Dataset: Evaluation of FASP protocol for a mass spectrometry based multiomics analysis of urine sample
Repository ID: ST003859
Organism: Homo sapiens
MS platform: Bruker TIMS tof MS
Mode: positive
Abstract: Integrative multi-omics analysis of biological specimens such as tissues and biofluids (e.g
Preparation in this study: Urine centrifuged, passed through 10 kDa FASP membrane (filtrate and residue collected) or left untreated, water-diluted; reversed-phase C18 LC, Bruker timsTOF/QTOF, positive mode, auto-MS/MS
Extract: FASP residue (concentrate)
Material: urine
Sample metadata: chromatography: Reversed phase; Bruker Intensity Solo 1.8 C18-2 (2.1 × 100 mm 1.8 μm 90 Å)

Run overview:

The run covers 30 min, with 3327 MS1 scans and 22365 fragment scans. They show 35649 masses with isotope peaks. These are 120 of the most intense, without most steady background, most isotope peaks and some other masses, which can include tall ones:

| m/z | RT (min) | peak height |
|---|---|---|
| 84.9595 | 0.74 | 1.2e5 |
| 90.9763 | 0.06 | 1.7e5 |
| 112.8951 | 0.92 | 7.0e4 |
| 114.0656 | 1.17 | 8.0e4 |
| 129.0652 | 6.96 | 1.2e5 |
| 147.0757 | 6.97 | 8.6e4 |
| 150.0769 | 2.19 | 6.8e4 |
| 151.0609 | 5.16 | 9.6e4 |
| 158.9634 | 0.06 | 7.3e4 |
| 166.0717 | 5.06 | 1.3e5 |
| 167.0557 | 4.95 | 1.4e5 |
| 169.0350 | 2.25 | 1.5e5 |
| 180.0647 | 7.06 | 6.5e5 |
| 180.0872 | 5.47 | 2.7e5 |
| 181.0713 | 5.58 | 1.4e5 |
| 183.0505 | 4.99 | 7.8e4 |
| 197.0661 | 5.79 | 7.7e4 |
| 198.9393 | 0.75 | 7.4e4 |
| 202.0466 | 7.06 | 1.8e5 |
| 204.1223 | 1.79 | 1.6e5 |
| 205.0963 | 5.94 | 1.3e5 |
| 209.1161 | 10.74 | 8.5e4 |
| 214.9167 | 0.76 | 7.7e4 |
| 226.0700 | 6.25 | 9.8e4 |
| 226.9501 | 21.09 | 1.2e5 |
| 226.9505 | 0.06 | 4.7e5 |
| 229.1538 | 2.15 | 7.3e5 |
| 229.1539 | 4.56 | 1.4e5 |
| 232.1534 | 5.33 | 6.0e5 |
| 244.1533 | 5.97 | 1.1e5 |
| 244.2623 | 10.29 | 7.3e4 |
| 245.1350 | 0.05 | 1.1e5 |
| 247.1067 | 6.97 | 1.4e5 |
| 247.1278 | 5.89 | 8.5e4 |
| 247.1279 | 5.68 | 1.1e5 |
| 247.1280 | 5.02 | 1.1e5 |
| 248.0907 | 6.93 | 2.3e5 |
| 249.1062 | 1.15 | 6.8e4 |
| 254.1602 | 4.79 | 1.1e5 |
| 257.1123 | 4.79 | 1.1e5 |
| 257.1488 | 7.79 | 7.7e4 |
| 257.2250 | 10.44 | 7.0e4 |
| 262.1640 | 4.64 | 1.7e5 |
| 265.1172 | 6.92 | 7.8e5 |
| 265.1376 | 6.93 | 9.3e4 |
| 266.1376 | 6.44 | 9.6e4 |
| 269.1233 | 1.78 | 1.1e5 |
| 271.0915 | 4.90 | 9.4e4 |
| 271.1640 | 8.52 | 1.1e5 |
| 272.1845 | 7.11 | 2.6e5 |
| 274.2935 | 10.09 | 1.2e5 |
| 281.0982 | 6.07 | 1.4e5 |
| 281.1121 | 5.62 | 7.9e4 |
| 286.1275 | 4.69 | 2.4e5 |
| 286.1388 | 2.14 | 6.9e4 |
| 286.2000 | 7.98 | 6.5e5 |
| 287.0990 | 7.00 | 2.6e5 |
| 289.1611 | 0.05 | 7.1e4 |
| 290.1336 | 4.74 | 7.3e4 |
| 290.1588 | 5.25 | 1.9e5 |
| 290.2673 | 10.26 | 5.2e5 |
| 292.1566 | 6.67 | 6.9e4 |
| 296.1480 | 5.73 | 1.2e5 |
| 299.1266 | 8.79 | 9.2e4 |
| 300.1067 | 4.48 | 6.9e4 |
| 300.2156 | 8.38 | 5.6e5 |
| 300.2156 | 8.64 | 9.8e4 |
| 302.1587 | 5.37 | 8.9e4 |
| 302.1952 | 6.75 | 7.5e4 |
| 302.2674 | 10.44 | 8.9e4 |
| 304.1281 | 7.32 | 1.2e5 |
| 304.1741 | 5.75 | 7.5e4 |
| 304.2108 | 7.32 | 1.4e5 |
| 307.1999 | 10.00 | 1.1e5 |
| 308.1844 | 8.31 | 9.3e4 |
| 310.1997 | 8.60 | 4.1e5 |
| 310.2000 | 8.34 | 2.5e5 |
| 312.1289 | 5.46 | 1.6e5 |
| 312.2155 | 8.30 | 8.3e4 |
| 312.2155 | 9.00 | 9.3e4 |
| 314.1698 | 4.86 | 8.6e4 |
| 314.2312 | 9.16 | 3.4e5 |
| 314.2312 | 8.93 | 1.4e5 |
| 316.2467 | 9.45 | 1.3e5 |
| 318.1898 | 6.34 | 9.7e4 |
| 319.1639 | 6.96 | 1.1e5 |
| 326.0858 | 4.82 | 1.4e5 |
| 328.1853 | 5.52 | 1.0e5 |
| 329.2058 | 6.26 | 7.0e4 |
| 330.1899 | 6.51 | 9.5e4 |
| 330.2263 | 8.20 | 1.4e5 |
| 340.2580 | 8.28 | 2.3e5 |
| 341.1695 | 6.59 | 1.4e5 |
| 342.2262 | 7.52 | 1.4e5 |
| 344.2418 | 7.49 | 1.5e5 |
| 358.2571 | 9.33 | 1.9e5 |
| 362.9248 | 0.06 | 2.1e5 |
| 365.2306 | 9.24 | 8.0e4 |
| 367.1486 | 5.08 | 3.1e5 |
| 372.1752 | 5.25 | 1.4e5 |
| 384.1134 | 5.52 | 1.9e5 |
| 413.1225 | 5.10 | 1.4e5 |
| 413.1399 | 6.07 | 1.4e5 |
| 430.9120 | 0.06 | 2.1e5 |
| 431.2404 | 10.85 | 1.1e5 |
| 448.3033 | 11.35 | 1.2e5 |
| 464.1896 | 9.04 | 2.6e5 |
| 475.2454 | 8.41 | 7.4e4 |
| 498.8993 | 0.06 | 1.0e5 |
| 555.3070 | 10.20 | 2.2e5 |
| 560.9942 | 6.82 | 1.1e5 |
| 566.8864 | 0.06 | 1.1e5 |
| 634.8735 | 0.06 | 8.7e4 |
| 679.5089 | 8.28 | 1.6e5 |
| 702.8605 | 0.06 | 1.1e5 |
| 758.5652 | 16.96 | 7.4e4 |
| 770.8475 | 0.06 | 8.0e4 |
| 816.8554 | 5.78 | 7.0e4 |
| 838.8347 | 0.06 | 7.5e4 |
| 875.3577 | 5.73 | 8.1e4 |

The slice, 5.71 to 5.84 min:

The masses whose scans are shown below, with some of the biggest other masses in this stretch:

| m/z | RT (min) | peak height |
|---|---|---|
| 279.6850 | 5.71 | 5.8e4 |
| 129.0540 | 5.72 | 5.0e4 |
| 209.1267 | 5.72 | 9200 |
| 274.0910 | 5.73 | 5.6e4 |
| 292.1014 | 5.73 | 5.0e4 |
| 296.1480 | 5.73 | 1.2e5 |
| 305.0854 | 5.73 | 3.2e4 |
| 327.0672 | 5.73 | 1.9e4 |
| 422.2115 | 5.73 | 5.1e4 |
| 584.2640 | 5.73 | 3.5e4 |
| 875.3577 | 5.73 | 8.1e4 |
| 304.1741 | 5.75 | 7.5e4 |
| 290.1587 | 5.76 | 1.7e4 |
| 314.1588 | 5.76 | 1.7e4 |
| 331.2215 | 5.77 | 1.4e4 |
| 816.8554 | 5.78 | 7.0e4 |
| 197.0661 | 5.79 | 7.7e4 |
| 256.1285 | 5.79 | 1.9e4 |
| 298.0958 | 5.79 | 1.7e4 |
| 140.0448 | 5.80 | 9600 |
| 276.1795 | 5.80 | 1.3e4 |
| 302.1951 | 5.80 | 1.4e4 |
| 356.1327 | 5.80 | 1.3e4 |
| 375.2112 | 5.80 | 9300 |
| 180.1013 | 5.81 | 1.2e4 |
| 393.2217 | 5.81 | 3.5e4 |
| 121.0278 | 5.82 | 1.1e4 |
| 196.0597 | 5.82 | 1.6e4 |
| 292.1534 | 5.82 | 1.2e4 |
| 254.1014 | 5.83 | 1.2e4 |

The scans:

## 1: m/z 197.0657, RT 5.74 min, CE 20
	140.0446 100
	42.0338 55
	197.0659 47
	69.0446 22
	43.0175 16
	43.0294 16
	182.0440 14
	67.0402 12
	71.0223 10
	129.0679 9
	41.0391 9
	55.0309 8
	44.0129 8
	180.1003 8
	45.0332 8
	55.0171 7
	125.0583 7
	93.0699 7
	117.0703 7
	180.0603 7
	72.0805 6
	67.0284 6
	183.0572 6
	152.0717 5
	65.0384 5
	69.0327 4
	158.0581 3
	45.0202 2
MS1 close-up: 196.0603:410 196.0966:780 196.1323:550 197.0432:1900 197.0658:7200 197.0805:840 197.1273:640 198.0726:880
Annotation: Ion C7H9N4O3+, likely [M+H]+ of C7H8N4O3; structure open.
Structure candidates for C7H8N4O3 [M+H]+, most likely first: 1,7-dimethyluric acid, Cn1c(=O)[nH]c2[nH]c(=O)n(C)c2c1=O, p=0.48; 1,9-dimethyluric acid, Cn1c(=O)[nH]c2c([nH]c(=O)n2C)c1=O, p=0.05; none of these, p=0.47
Assigned peaks: 197.0659 C7H9N4O3+ (precursor); 140.0446 C5H6N3O2+ (loss of C2H3NO); 69.0446 C3H5N2+ (loss of C4H4N2O3); 67.0284 C3H3N2+ (loss of C4H6N2O3); 65.0384 C5H5+ (loss of C2H4N4O3); 55.0171 C3H3O+ (loss of C4H6N4O2); 45.0332 C2H5O+ (loss of C5H4N4O2); 44.0129 CH2NO+ (loss of C6H7N3O2); 43.0175 C2H3O+ (loss of C5H6N4O2); 42.0338 C2H4N+ (loss of C5H5N3O3); 41.0391 C3H5+ (loss of C4H4N4O3)

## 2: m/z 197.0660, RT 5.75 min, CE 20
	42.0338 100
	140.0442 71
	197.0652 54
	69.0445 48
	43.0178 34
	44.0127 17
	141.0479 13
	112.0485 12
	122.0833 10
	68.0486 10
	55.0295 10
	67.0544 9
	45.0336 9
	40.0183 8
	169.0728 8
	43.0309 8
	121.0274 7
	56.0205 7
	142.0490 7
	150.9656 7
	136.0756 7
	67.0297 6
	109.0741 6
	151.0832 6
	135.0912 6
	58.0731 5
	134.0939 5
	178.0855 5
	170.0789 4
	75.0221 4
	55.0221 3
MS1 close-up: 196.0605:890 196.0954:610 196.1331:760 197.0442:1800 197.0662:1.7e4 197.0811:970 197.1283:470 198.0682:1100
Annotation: Ion C7H9N4O3+, likely [M+H]+ of C7H8N4O3; structure open.
Structure candidates for C7H8N4O3 [M+H]+, most likely first: 1,7-dimethyluric acid, Cn1c(=O)[nH]c2[nH]c(=O)n(C)c2c1=O, p=0.47; 1,9-dimethyluric acid, Cn1c(=O)[nH]c2c([nH]c(=O)n2C)c1=O, p=0.05; none of these, p=0.48
Assigned peaks: 197.0652 C7H9N4O3+ (precursor); 140.0442 C5H6N3O2+ (loss of C2H3NO); 69.0445 C3H5N2+ (loss of C4H4N2O3); 68.0486 C4H6N+ (loss of C3H3N3O3); 67.0544 C5H7+ (loss of C2H2N4O3); 67.0297 C3H3N2+ (loss of C4H6N2O3); 55.0295 C2H3N2+ (loss of C5H6N2O3); 45.0336 C2H5O+ (loss of C5H4N4O2); 44.0127 CH2NO+ (loss of C6H7N3O2); 43.0178 C2H3O+ (loss of C5H6N4O2); 42.0338 C2H4N+ (loss of C5H5N3O3); 40.0183 C2H2N+ (loss of C5H7N3O3)

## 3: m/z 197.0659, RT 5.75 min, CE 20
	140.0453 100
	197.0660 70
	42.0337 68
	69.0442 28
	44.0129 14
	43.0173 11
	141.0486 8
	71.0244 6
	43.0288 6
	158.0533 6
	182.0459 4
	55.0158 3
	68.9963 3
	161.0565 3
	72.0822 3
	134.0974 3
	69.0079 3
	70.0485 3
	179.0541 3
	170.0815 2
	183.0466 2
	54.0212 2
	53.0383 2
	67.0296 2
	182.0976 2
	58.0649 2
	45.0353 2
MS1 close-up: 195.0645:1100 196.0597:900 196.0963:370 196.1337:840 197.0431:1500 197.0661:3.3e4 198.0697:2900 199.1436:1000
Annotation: Ion formula C7H9N4O3+; adduct and structure open. Class: Imidazopyrimidines.
Assigned peaks: 197.0660 C7H9N4O3+ (precursor); 140.0453 C5H6N3O2+ (loss of C2H3NO); 71.0244 C2H3N2O+ (loss of C5H6N2O2); 69.0442 C3H5N2+ (loss of C4H4N2O3); 44.0129 CH2NO+ (loss of C6H7N3O2); 43.0173 C2H3O+ (loss of C5H6N4O2); 42.0337 C2H4N+ (loss of C5H5N3O3)

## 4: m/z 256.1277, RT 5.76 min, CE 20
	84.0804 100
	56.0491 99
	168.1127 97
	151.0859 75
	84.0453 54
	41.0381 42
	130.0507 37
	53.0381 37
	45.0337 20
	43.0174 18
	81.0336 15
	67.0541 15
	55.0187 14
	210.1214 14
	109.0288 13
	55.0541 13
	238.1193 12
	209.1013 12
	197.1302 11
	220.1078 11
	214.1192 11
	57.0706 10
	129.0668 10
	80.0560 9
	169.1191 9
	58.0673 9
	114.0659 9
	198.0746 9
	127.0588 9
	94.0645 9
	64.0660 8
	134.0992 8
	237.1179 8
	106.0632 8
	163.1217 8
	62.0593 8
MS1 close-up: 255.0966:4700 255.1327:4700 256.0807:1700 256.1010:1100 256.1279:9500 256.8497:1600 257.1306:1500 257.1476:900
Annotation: Formula C11H17N3O4 ([M+H]+), rings plus double bonds: 5. No structure assigned.
Assigned peaks: 220.1078 C11H14N3O2+ (loss of 2 H2O); 198.0746 C9H12NO4+ (loss of C2H6N2); 168.1127 C8H14N3O+ (loss of C3H4O3); 163.1217 C10H15N2+ (loss of CH3NO4); 151.0859 C8H11N2O+ (loss of C3H7NO3); 114.0659 C4H8N3O+ (loss of C7H10O3); 109.0288 C6H5O2+ (loss of C5H13N3O2); 94.0645 C6H8N+ (loss of C5H10N2O4); 84.0804 C5H10N+ (loss of C6H8N2O4); 81.0336 C5H5O+ (loss of C6H13N3O3); 67.0541 C5H7+ (loss of C6H11N3O4); 62.0593 C2H8NO+ (loss of C9H10N2O3); 57.0706 C4H9+ (loss of C7H9N3O4); 56.0491 C3H6N+; 55.0541 C4H7+; 53.0381 C4H5+; 45.0337 C2H5O+; 43.0174 C2H3O+; 41.0381 C3H5+

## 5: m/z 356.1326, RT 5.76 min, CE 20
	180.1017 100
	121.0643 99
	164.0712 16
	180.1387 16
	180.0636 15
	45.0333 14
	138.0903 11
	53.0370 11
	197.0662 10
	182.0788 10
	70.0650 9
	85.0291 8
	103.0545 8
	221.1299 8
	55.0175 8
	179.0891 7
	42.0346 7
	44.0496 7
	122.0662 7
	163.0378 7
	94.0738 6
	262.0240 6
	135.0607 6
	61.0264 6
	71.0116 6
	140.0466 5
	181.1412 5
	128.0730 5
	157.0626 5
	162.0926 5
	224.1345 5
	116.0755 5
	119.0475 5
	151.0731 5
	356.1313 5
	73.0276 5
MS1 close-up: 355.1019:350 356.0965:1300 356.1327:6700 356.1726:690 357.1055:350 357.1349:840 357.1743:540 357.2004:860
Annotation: Ion C16H22NO8+, likely [M+H]+ of C16H21NO8; structure open.
Structure candidates for C16H21NO8 [M+H]+, most likely first: CC(=O)NCCc1ccc(OC2OC(C(=O)O)C(O)C(O)C2O)cc1 (in silico), p=0.11; CN(C=O)CCc1ccc(OC2OC(C(=O)O)C(O)C(O)C2O)cc1 (in silico), p=0.03; none of these, p=0.86
Assigned peaks: 356.1313 C16H22NO8+ (precursor); 180.1017 C10H14NO2+ (loss of C6H8O6); 163.0378 C9H7O3+ (loss of C7H15NO5); 138.0903 C8H12NO+; 121.0643 C8H9O+; 103.0545 C8H7+; 73.0276 C3H5O2+; 71.0116 C3H3O2+; 70.0650 C4H8N+; 55.0175 C3H3O+; 45.0333 C2H5O+; 44.0496 C2H6N+; 42.0346 C2H4N+

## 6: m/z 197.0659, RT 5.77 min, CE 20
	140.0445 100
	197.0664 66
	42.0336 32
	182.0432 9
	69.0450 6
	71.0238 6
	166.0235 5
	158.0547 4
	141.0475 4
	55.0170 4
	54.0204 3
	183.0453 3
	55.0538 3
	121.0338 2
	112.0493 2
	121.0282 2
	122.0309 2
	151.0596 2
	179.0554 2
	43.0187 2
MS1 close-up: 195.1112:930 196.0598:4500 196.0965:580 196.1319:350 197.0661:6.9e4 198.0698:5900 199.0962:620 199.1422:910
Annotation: Ion formula C7H9N4O3+; adduct and structure open.
Assigned peaks: 197.0664 C7H9N4O3+ (precursor); 166.0235 C6H4N3O3+ (loss of CH5N); 158.0547 C5H8N3O3+ (loss of C2HN); 140.0445 C5H6N3O2+ (loss of C2H3NO); 71.0238 C2H3N2O+ (loss of C5H6N2O2); 69.0450 C3H5N2+ (loss of C4H4N2O3); 42.0336 C2H4N+ (loss of C5H5N3O3)

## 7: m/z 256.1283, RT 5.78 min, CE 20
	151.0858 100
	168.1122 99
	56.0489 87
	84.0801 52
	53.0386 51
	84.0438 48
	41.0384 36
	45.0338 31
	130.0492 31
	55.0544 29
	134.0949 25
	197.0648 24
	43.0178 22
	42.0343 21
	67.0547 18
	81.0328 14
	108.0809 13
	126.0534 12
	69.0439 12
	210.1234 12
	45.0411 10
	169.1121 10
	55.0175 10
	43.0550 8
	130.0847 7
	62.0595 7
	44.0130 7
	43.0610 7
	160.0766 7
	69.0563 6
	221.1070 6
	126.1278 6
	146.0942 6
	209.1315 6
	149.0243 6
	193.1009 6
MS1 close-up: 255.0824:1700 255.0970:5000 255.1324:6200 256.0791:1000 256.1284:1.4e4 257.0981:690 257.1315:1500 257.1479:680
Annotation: C11H18N3O4+ fits the precursor's mass; [M+H]+ of C11H17N3O4. Structure not assigned.
Assigned peaks: 210.1234 C10H16N3O2+ (loss of CH2O2); 168.1122 C8H14N3O+ (loss of C3H4O3); 151.0858 C8H11N2O+ (loss of C3H7NO3); 130.0492 C5H8NO3+ (loss of C6H10N2O); 126.1278 C8H16N+ (loss of C3H2N2O4); 108.0809 C7H10N+ (loss of C4H8N2O4); 84.0801 C5H10N+ (loss of C6H8N2O4); 84.0438 C4H6NO+ (loss of C7H12N2O3); 81.0328 C5H5O+ (loss of C6H13N3O3); 69.0439 C3H5N2+ (loss of C8H13NO4); 67.0547 C5H7+ (loss of C6H11N3O4); 62.0595 C2H8NO+ (loss of C9H10N2O3); 56.0489 C3H6N+; 55.0544 C4H7+; 55.0175 C3H3O+; 53.0386 C4H5+; 45.0338 C2H5O+; 44.0130 CH2NO+; 43.0550 C3H7+; 43.0178 C2H3O+; 42.0343 C2H4N+; 41.0384 C3H5+

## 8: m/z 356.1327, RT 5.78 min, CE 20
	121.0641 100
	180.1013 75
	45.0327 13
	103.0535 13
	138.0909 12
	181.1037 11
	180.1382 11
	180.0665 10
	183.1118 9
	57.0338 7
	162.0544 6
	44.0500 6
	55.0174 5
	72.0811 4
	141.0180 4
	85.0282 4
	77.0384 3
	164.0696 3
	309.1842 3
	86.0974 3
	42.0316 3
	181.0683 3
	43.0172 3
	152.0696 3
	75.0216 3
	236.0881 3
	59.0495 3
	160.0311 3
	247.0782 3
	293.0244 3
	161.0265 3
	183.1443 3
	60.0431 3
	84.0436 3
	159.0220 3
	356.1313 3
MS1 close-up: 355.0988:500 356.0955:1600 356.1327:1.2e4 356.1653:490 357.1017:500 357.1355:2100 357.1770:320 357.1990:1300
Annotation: Ion C16H22NO8+, likely [M+H]+ of C16H21NO8; structure open.
Structure candidates for C16H21NO8 [M+H]+, most likely first: CC(=O)NCCc1ccc(OC2OC(C(=O)O)C(O)C(O)C2O)cc1 (in silico), p=0.21; none of these, p=0.79
Assigned peaks: 356.1313 C16H22NO8+ (precursor); 180.1382 C11H18NO+ (loss of C5H4O7); 180.1013 C10H14NO2+ (loss of C6H8O6); 162.0544 C9H8NO2+ (loss of C7H14O6); 141.0180 C6H5O4+; 138.0909 C8H12NO+; 121.0641 C8H9O+; 103.0535 C8H7+; 72.0811 C4H10N+; 57.0338 C3H5O+; 55.0174 C3H3O+; 45.0327 C2H5O+; 44.0500 C2H6N+

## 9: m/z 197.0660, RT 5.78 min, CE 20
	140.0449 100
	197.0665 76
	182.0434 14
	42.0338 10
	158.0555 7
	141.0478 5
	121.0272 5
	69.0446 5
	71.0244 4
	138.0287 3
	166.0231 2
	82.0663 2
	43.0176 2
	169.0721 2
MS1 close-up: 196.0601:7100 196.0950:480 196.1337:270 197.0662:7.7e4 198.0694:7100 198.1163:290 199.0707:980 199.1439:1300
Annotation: Ion formula C7H9N4O3+; adduct and structure open.
Assigned peaks: 197.0665 C7H9N4O3+ (precursor); 182.0434 C6H6N4O3+•; 158.0555 C5H8N3O3+ (loss of C2HN); 140.0449 C5H6N3O2+ (loss of C2H3NO); 71.0244 C2H3N2O+ (loss of C5H6N2O2); 69.0446 C3H5N2+ (loss of C4H4N2O3); 42.0338 C2H4N+ (loss of C5H5N3O3)

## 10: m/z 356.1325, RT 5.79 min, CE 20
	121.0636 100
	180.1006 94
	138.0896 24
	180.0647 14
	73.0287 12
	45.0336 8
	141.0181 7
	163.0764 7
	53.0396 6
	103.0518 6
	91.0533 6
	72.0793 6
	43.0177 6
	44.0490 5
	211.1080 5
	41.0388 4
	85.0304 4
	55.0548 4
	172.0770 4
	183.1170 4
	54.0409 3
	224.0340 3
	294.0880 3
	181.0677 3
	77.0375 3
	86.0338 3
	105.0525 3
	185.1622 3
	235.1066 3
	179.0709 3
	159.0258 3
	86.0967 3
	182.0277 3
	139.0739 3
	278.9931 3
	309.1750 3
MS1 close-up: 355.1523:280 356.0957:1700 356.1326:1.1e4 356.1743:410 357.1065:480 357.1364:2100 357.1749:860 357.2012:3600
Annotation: Ion C16H22NO8+, likely [M+H]+ of C16H21NO8; structure open. Class: Organooxygen compounds.
Structure candidates for C16H21NO8 [M+H]+, most likely first: CC(=O)NCCc1ccc(OC2OC(C(=O)O)C(O)C(O)C2O)cc1 (in silico), p=0.21; none of these, p=0.79
Assigned peaks: 180.1006 C10H14NO2+ (loss of C6H8O6); 180.0647 C9H10NO3+ (loss of C7H12O5); 141.0181 C6H5O4+; 121.0636 C8H9O+; 91.0533 C7H7+; 73.0287 C3H5O2+; 45.0336 C2H5O+; 44.0490 C2H6N+; 43.0177 C2H3O+; 41.0388 C3H5+

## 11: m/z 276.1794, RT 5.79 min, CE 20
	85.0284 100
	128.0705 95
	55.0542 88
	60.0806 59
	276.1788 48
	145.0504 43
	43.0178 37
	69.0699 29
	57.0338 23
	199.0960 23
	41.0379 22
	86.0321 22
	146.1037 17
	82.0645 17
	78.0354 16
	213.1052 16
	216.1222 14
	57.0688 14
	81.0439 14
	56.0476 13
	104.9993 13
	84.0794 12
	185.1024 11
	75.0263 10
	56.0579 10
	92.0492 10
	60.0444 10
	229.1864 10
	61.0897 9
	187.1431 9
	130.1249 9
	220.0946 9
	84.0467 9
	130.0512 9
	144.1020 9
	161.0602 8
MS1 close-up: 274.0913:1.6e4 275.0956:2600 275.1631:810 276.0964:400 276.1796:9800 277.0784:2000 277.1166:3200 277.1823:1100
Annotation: Fragments are those of a acylcarnitine. Mass fits CAR 6:0;O, C13H25NO5, as [M+H]+.
Assigned peaks: 276.1788 C13H26NO5+ (precursor); 216.1222 C10H18NO4+ (loss of C3H8O); 199.0960 C10H15O4+; 144.1020 C7H14NO2+ (loss of C6H12O3); 128.0705 C6H10NO2+ (loss of C7H16O3); 92.0492 C6H6N+; 85.0284 C4H5O2+ (loss of C9H21NO3); 82.0645 C5H8N+ (loss of C8H18O5); 69.0699 C5H9+; 60.0806 C3H10N+; 60.0444 C2H6NO+; 57.0688 C4H9+; 57.0338 C3H5O+; 55.0542 C4H7+; 43.0178 C2H3O+; 41.0379 C3H5+

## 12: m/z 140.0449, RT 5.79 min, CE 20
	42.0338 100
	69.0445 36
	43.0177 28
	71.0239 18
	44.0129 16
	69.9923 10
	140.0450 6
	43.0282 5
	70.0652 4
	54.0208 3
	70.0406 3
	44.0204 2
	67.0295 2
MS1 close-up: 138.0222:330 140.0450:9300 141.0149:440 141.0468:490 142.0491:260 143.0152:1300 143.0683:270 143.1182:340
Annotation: Appears at about the same time as scan 2, which has this ion among its fragments, so it may be a piece formed before the scan. From this scan alone: Ion formula C5H6N3O2+; adduct and structure open. May be an in-source fragment.
Assigned peaks: 140.0450 C5H6N3O2+ (precursor); 71.0239 C2H3N2O+ (loss of C3H3NO); 69.9923 C2NO2+ (loss of C3H6N2); 69.0445 C3H5N2+ (loss of C2HNO2); 44.0129 CH2NO+ (loss of C4H4N2O); 43.0177 C2H3O+ (loss of C3H3N3O); 42.0338 C2H4N+ (loss of C3H2N2O2)

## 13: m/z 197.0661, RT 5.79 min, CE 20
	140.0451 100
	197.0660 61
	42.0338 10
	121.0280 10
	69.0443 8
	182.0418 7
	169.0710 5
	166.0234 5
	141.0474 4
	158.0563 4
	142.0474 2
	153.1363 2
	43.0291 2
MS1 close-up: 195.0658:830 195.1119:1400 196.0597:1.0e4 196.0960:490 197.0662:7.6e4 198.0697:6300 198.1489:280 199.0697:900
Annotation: Ion formula C7H9N4O3+; adduct and structure open. Class: Imidazopyrimidines.
Assigned peaks: 197.0660 C7H9N4O3+ (precursor); 169.0710 C6H9N4O2+ (loss of CO); 166.0234 C6H4N3O3+ (loss of CH5N); 140.0451 C5H6N3O2+ (loss of C2H3NO); 69.0443 C3H5N2+ (loss of C4H4N2O3); 42.0338 C2H4N+ (loss of C5H5N3O3)

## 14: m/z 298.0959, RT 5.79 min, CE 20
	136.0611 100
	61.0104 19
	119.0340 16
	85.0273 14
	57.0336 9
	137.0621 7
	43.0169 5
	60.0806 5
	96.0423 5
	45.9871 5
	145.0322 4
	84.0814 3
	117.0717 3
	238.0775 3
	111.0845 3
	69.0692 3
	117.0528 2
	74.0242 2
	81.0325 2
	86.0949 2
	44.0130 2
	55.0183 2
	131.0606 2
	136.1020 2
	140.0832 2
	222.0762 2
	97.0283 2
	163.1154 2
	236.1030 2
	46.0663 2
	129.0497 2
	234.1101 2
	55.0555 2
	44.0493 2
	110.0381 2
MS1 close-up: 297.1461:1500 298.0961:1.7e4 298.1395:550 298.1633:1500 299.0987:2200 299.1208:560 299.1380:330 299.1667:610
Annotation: Tentative: 5'-methylthioadenosine (C11H15N5O3S, [M+H]+), CSCC1OC(n2cnc3c(N)ncnc32)C(O)C1O, or a close isomer.
Assigned peaks: 136.0611 C5H6N5+ (loss of C6H10O3S); 119.0340 C5H3N4+ (loss of C6H13NO3S); 97.0283 C5H5O2+; 61.0104 C2H5S+; 57.0336 C3H5O+; 55.0183 C3H3O+

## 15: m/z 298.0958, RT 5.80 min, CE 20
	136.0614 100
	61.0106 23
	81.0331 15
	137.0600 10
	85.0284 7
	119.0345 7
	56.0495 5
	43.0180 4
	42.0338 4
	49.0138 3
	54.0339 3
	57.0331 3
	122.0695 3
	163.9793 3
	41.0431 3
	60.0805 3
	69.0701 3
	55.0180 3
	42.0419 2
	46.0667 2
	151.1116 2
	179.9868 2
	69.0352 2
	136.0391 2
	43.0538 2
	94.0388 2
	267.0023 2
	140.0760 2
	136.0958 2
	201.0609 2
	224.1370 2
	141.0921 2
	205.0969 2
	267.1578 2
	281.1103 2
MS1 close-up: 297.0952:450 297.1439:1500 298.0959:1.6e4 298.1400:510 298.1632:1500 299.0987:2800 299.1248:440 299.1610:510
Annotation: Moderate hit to 5'-methylthioadenosine, CSCC1OC(n2cnc3c(N)ncnc32)C(O)C1O; C11H15N5O3S as [M+H]+. The formula is firmer than the structure.
Assigned peaks: 136.0614 C5H6N5+ (loss of C6H10O3S); 119.0345 C5H3N4+ (loss of C6H13NO3S); 94.0388 C4H4N3+; 61.0106 C2H5S+; 57.0331 C3H5O+

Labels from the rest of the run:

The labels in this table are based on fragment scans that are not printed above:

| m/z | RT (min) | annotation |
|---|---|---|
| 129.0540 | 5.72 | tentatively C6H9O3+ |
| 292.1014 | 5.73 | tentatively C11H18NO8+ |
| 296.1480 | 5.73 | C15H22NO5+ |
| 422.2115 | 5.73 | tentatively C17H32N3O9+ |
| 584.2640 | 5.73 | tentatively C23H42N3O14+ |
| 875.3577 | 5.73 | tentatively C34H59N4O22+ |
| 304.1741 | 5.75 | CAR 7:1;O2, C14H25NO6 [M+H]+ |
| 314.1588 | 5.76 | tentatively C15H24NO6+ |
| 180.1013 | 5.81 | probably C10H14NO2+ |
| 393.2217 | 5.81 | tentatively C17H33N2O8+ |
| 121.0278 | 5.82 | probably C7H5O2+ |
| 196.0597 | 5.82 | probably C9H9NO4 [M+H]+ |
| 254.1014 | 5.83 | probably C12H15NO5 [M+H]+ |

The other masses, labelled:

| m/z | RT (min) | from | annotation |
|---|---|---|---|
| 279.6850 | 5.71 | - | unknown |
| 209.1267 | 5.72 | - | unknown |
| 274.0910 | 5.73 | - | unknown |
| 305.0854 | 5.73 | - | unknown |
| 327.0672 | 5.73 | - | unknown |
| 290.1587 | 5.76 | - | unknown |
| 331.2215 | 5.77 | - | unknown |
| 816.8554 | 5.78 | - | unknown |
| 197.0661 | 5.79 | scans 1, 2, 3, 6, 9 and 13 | probably C7H8N4O3 [M+H]+ |
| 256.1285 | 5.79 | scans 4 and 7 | probably C11H17N3O4 [M+H]+ |
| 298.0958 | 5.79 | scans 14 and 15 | tentatively 5'-methylthioadenosine or an isomer, C11H15N5O3S [M+H]+ |
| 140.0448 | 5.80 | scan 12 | C5H6N3O2+ |
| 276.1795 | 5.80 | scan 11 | CAR 6:0;O, C13H25NO5 [M+H]+ |
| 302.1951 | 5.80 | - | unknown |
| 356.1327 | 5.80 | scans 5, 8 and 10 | probably C16H21NO8 [M+H]+ |
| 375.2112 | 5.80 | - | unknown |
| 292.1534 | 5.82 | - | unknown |